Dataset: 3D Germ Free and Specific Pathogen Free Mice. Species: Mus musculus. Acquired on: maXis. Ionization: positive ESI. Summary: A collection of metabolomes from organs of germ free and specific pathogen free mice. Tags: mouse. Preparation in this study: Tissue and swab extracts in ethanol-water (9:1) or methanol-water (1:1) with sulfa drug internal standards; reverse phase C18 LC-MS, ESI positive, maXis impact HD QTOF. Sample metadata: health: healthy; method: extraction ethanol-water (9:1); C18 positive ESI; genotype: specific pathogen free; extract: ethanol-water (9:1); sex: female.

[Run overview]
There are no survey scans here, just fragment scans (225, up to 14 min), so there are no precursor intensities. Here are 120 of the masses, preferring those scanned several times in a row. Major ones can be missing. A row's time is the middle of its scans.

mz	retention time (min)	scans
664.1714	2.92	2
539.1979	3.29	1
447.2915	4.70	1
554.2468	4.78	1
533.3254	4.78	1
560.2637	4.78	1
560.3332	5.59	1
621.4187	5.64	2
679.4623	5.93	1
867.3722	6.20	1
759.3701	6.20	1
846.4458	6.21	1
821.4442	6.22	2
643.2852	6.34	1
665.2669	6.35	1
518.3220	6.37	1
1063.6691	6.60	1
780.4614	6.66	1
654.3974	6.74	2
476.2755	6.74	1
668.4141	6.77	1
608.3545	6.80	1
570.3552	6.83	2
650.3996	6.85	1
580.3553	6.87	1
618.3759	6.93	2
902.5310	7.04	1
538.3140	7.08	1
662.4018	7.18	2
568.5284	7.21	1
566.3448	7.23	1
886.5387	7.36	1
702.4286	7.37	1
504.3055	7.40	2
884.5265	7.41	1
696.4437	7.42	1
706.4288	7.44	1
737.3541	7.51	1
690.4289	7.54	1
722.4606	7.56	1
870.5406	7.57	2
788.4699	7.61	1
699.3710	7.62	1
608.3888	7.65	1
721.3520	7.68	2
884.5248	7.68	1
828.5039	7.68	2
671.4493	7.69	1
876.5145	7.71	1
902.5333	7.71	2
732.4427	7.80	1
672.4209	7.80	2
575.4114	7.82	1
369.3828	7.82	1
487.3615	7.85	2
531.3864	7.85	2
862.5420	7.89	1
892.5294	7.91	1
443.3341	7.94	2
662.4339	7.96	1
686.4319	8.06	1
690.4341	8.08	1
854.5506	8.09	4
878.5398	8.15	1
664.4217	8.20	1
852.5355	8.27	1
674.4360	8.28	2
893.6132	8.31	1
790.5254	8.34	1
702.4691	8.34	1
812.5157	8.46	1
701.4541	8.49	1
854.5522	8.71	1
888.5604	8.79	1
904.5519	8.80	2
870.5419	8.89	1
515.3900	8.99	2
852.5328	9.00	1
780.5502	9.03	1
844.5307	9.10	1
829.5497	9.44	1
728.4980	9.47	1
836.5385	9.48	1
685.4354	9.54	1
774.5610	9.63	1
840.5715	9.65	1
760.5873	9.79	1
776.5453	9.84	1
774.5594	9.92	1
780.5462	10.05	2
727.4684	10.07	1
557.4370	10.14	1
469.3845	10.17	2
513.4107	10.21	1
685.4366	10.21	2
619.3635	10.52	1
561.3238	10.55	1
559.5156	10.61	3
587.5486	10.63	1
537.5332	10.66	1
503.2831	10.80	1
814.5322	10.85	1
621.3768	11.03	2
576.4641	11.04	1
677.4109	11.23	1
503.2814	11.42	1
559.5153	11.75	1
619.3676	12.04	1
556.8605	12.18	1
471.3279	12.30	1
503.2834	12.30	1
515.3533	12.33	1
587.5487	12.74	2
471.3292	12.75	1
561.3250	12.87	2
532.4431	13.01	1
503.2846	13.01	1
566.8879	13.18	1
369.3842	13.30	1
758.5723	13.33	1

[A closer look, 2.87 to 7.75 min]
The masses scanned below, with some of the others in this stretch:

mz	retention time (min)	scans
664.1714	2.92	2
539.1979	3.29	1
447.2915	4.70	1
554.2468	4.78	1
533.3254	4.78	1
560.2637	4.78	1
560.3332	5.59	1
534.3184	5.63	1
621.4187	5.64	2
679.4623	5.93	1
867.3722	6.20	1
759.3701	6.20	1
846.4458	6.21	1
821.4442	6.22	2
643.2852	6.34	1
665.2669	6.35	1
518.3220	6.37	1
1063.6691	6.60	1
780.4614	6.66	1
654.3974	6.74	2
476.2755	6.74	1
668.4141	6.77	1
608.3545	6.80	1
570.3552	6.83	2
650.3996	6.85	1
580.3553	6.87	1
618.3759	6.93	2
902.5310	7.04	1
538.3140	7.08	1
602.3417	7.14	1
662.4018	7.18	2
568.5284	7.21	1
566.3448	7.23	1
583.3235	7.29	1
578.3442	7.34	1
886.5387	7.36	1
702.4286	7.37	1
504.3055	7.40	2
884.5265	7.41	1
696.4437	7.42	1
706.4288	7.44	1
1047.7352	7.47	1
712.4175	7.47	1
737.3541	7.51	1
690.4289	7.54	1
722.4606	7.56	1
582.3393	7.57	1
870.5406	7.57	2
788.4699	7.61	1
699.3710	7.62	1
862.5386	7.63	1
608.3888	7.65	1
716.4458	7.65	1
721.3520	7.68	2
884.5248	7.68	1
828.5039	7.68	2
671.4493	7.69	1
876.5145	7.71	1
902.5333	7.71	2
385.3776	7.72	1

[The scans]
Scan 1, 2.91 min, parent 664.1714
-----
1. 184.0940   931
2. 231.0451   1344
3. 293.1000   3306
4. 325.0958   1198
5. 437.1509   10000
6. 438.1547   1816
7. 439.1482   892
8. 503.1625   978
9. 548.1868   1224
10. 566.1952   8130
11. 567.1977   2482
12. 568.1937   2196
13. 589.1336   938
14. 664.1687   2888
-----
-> Neutral losses: H3PO4 to 566.1952.

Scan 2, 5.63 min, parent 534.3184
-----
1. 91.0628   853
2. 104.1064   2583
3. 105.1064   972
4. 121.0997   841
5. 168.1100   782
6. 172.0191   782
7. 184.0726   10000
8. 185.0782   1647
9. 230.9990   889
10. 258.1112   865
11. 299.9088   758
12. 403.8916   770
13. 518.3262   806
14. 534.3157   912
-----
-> Ion formula C26H49NO8P+; adduct and structure open. (p = 0.94). Class: Glycerophospholipids.
Peak formulas, by exact mass:
- 104.1064 C5H14NO+
- 534.3157 C26H49NO8P+ precursor

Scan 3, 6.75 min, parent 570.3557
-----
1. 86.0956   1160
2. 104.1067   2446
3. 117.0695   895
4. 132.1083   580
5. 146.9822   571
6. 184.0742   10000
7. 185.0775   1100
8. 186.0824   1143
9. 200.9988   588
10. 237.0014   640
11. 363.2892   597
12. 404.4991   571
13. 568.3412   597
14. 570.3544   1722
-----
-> Ion C30H53NO7P+, likely [M+H]+ of C30H52NO7P; structure open. (p = 0.74). Class: Glycerophospholipids.
Peak formulas, by exact mass:
- 86.0956 C5H12N+
- 104.1067 C5H14NO+
- 117.0695 C9H9+
- 363.2892 C23H39O3+
- 570.3544 C30H53NO7P+ precursor

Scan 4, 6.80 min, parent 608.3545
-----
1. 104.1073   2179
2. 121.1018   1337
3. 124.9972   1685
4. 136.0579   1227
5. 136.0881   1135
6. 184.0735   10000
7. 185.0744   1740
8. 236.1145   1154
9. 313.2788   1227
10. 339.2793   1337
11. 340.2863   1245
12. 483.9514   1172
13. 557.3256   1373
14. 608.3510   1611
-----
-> Low-mass fragments fit 121.1018 C9H13+, 104.1073 C5H14NO+. Possible markers: 104.1073 (choline).

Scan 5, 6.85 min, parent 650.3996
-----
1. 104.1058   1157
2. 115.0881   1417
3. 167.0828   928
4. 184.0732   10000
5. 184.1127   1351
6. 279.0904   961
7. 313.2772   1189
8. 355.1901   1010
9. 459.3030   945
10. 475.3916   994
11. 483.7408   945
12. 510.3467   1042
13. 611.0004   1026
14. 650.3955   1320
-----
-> Ion formula probably C32H61NO10P+. This scan alone may not settle the call. (p = 0.56).
Peak formulas, by exact mass:
- 167.0828 C6H16O3P+
- 184.1127 C13H14N+
- 313.2772 C22H35N+•
- 475.3916 C27H56O4P+ (loss of C5H5NO6)
- 510.3467 C29H51O5P+•
- 650.3955 C32H61NO10P+ precursor

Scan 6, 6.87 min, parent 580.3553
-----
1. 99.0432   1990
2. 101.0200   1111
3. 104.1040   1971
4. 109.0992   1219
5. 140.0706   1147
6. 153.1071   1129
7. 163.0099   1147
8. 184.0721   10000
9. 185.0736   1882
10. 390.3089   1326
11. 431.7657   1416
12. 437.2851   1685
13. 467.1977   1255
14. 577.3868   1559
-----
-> Unknown.

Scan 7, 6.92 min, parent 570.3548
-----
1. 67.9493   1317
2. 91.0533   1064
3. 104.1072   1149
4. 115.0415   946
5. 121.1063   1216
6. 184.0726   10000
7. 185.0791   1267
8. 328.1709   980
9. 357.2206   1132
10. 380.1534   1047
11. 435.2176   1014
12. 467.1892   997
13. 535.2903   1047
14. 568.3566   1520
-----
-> Ion formula C30H53NO7P+; adduct and structure open. (p = 0.93). Class: Glycerophospholipids.
Peak formulas, by exact mass:
- 91.0533 C7H7+
- 104.1072 C5H14NO+
- 357.2206 C19H34O4P+

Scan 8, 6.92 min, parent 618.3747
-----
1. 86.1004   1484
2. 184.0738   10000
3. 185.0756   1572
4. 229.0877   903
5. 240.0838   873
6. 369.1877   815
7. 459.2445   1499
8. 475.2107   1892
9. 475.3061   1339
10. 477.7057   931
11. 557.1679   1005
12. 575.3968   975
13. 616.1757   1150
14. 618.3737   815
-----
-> Ion formula probably C31H57NO9P+.
Peak formulas, by exact mass:
- 475.2107 C22H36O9P+ (loss of C9H21N)
- 475.3061 C28H43O6+
- 618.3737 C31H57NO9P+ precursor

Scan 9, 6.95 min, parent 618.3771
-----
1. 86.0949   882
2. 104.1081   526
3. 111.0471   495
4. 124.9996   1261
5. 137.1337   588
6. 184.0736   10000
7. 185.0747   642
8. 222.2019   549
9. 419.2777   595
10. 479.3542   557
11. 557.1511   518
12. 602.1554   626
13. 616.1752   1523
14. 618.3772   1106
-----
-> Ion formula probably C31H57NO9P+.
Peak formulas, by exact mass:
- 124.9996 C2H6O4P+
- 419.2777 C25H39O5+
- 618.3772 C31H57NO9P+ precursor

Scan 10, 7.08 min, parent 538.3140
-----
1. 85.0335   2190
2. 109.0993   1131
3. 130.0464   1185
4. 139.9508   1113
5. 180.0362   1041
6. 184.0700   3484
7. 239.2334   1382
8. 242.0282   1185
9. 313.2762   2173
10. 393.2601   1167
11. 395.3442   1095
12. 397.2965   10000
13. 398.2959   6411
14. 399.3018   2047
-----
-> Ion formula probably C25H49NO9P+. (p = 0.74). Class: Glycerophospholipids.
Peak formulas, by exact mass:
- 313.2762 C22H35N+•
- 397.2965 C23H41O5+ (loss of C2H8NO4P)

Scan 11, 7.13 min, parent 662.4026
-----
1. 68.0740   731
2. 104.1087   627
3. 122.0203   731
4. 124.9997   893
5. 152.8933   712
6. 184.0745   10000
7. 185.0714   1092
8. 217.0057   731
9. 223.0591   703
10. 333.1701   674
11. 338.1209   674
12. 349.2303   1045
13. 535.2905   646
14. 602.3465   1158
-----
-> Ion formula probably C33H61NO10P+.
Peak formulas, by exact mass:
- 124.9997 C2H6O4P+
- 217.0057 C11H6O3P+
- 223.0591 C11H11O5+
- 333.1701 C19H25O5+
- 338.1209 C9H25NO10P+
- 602.3465 C30H53NO9P+ (loss of C3H8O)

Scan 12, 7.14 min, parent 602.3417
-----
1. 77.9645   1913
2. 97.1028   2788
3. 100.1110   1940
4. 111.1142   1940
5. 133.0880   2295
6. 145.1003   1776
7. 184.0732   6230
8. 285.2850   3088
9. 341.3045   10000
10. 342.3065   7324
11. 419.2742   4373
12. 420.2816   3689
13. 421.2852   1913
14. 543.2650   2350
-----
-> Low-mass fragments fit 145.1003 C11H13+.

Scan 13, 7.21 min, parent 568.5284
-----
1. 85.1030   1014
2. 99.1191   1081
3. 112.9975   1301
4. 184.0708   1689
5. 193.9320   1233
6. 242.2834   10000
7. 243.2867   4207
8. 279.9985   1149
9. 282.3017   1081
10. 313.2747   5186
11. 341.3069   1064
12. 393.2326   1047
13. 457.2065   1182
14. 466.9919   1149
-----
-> Ion formula probably C35H70NO4+. Much of the strong signal is not assigned to this ion.

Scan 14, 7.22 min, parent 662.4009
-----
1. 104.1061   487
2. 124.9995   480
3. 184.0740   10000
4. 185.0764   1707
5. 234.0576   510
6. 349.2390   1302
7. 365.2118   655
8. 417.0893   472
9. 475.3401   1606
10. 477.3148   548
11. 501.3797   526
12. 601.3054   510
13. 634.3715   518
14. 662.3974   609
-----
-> Ion C33H61NO10P+, likely [M+H]+ of C33H60NO10P; structure open. (p = 0.73). Class: Glycerophospholipids.
Peak formulas, by exact mass:
- 104.1061 C5H14NO+
- 124.9995 C2H6O4P+
- 349.2390 C21H33O4+
- 475.3401 C29H47O5+
- 501.3797 C28H53O7+ (loss of C5H8NO3P)
- 634.3715 C31H57NO10P+ (loss of C2H4)
- 662.3974 C33H61NO10P+ precursor

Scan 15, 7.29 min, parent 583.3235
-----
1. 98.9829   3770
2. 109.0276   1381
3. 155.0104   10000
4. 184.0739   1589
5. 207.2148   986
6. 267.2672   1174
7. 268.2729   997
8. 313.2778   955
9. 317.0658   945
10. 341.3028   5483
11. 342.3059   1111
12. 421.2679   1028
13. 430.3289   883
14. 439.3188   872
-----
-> Tentatively the lipid LPI 18:0 (C27H53O12P, [M+H-H2O]+). (p = 0.57).
Peak formulas, by exact mass:
- 109.0276 C6H5O2+
- 155.0104 C3H8O5P+
- 267.2672 C18H35O+
- 439.3188 C22H48O6P+ (loss of C5H4O5)

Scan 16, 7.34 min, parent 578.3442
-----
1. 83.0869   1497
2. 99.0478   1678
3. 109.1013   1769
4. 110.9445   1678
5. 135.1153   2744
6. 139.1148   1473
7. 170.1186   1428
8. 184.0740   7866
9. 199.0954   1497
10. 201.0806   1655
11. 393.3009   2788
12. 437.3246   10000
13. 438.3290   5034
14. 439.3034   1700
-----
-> Ion formula C28H53NO9P+; adduct and structure open.

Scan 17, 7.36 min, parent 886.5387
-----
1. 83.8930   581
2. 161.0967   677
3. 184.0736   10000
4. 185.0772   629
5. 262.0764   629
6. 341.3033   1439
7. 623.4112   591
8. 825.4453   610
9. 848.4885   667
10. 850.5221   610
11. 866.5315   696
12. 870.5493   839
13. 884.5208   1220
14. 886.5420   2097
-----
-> Ion formula probably C46H81NO13P+. This scan alone may not settle the call. (p = 0.77).
Peak formulas, by exact mass:
- 161.0967 C11H13O+
- 341.3033 C21H41O3+
- 850.5221 C46H77NO11P+ (loss of 2 H2O)
- 886.5420 C46H81NO13P+ precursor
Candidates for C46H80NO13P [M+H]+, with the chance of each:
- CCCCCC(O)C=CC1OC(O)CC(O)C1CC=CCCCC(=O)OC(COC(=O)CCCCCCCCc1oc(CCC)c(C)c1C)COP(=O)([O-])OCC[N+](C)(C)C (0.06)
- CCCCCC(O)C=CC1OC(O)CC(O)C1CC=CCCCC(=O)OCC(COP(=O)([O-])OCC[N+](C)(C)C)OC(=O)CCCCCCCCc1oc(CCC)c(C)c1C (0.06)
- CCCCCC(O)C=CC1C(O)CC(O)C1CC(=O)CCCCC(=O)OCC(COP(=O)([O-])OCC[N+](C)(C)C)OC(=O)CCCCCCCCc1oc(CCC)c(C)c1C (0.03)
- none of these (0.85)

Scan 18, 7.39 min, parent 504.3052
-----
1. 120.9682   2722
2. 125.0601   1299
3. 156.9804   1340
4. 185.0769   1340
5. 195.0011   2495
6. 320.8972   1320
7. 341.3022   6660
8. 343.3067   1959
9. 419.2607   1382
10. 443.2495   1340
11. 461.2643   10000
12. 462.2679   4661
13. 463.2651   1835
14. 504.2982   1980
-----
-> Likely the lipid LPE 18:0 (C23H48NO7P, [M+Na]+).

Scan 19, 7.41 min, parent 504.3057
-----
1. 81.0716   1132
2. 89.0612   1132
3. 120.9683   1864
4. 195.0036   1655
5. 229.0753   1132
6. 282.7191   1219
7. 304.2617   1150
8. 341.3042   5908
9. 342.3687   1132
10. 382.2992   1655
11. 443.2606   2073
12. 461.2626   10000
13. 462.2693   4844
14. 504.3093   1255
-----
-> Likely the lipid LPE 18:0 (C23H48NO7P, [M+Na]+). (p = 0.74).
Peak formulas, by exact mass:
- 120.9683 C2H2O4P+
- 195.0036 C3H9NaO6P+
- 341.3042 C21H41O3+ (loss of C2H7NNaO4P)
- 461.2626 C21H43NaO7P+ (loss of C2H5N)
- 504.3093 C23H48NNaO7P+ precursor

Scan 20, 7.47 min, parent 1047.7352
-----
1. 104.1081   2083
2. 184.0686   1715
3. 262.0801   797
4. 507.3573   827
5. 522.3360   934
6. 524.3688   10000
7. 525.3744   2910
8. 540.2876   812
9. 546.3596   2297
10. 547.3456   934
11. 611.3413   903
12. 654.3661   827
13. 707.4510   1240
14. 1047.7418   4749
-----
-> Ion formula C52H109N2O14P2+; adduct and structure open. This scan alone may not settle the call. Much of the strong signal is not assigned to this ion.

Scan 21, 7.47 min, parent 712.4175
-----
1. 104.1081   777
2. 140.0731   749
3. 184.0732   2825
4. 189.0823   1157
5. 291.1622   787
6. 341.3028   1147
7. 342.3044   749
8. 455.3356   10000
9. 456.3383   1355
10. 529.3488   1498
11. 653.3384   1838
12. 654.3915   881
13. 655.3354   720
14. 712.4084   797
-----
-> Tentatively the lipid PS 31:5 (C37H62NO10P, [M+H]+). (p = 0.57).
Peak formulas, by exact mass:
- 455.3356 C26H47O6+
- 529.3488 C25H54O9P+ (loss of C12H9NO)

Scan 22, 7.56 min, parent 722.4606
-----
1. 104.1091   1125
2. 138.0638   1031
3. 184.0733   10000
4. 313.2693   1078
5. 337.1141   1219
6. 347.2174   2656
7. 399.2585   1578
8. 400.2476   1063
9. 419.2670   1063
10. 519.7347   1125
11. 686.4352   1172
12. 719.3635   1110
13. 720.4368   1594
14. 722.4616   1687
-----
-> Ion formula probably C36H69NO11P+. This scan alone may not settle the call. (p = 0.73).
Peak formulas, by exact mass:
- 400.2476 C17H39NO7P+
- 686.4352 C36H65NO9P+ (loss of 2 H2O)
- 722.4616 C36H69NO11P+ precursor

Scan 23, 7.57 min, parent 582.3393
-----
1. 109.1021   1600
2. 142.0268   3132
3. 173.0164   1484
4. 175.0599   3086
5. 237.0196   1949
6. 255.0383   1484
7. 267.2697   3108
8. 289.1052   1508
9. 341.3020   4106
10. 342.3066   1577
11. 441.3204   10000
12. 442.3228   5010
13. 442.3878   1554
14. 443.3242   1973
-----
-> Neutral losses: C2H8NO4P to 441.3204. Low-mass fragments fit 109.1021 C8H13+.

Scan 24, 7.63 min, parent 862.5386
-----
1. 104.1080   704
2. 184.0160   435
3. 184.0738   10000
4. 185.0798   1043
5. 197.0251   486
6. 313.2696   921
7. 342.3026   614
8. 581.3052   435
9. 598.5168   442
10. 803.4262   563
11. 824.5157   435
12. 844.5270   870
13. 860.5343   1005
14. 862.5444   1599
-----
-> Ion formula probably C44H81NO13P+. This scan alone may not settle the call. (p = 0.73).
Peak formulas, by exact mass:
- 184.0160 C7H7NO3P+
- 862.5444 C44H81NO13P+ precursor

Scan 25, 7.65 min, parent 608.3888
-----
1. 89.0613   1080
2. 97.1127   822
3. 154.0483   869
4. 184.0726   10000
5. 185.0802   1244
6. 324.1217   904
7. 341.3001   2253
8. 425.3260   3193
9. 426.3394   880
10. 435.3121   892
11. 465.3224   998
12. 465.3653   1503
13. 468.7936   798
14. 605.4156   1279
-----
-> Ion formula probably C30H59NO9P+. This scan alone may not settle the call. (p = 0.67).
Peak formulas, by exact mass:
- 185.0802 C9H13O4+
- 425.3260 C25H45O5+ (loss of C5H14NO4P)
- 465.3224 C27H45O6+

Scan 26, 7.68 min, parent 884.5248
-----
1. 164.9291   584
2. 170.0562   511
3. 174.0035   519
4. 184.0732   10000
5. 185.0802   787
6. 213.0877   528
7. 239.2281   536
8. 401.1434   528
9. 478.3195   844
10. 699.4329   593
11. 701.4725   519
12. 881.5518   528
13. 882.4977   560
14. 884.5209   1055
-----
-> Ion formula probably C46H79NO13P+. This scan alone may not settle the call. (p = 0.77).
Peak formulas, by exact mass:
- 174.0035 C5H4NO6+
- 185.0802 C9H13O4+
- 213.0877 C7H18O5P+
- 884.5209 C46H79NO13P+ precursor

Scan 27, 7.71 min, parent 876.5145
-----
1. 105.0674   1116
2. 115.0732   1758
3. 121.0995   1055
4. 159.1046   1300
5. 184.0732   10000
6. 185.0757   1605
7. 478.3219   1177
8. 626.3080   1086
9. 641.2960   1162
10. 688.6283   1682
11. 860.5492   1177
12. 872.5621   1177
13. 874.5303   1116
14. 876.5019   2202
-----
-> Unassigned.

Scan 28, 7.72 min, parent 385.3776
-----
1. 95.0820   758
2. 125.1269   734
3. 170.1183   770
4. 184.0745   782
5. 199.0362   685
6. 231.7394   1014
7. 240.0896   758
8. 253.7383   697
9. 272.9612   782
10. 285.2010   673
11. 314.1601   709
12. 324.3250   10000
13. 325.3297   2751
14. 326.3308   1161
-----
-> Ion formula probably C23H49N2O2+. This scan alone may not settle the call. (p = 0.79).
Peak formulas, by exact mass:
- 170.1183 C9H16NO2+
- 324.3250 C21H42NO+ (loss of C2H7NO)
Candidates for C23H48N2O2 [M+H]+, with the chance of each:
- N,N-dimethyl-3-(octadecanoylamino)propan-1-amine oxide, CCCCCCCCCCCCCCCCCC(=O)NCCC[N+](C)(C)[O-] (0.13)
- none of these (0.87)

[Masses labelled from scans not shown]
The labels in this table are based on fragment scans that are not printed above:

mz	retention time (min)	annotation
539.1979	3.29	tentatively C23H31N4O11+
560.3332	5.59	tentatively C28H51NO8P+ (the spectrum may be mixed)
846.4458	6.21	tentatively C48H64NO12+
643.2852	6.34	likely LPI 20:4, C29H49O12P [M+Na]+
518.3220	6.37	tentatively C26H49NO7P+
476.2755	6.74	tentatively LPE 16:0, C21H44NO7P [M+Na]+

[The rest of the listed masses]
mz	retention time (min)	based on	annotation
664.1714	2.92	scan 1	unknown
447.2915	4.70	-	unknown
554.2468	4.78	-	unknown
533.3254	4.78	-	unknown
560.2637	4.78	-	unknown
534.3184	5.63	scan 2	C26H49NO8P+
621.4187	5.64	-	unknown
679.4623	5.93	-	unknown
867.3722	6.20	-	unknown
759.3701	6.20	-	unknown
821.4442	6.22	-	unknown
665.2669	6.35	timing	probably [M+2Na-H]+ of the molecule that gives 643.2852 (likely LPI 20:4)
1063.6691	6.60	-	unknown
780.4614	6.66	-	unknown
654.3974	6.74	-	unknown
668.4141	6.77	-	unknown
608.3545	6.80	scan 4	unknown
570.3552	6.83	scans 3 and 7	probably C30H52NO7P [M+H]+
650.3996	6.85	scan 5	tentatively C32H61NO10P+
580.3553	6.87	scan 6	unknown
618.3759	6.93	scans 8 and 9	tentatively C31H57NO9P+
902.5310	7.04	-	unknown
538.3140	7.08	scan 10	tentatively C25H49NO9P+
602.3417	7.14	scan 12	unknown
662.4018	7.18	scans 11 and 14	probably C33H60NO10P [M+H]+
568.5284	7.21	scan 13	tentatively C35H70NO4+ (the spectrum may be mixed)
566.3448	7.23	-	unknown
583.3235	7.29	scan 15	tentatively LPI 18:0, C27H53O12P [M+H-H2O]+
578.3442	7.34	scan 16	probably C28H53NO9P+
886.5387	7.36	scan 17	tentatively C46H81NO13P+
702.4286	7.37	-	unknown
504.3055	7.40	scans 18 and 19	likely LPE 18:0, C23H48NO7P [M+Na]+
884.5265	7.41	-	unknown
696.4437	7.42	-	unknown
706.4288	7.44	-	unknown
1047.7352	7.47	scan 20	probably C52H109N2O14P2+ (the spectrum may be mixed)
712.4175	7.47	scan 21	tentatively PS 31:5, C37H62NO10P [M+H]+
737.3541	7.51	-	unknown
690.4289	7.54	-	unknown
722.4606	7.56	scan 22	tentatively C36H69NO11P+
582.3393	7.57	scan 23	unknown
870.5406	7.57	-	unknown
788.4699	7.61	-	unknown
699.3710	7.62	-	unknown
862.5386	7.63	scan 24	tentatively C44H81NO13P+
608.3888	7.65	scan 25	tentatively C30H59NO9P+
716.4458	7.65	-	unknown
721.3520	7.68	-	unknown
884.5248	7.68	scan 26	tentatively C46H79NO13P+
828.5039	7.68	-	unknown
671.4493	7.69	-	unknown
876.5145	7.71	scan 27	unknown
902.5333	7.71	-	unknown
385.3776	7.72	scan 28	tentatively C23H49N2O2+

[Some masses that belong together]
- At 6.34 min, 2 masses probably come from one molecule, likely LPI 20:4 (C29H49O12P): 643.2852 [M+Na]+ and 665.2669 [M+2Na-H]+.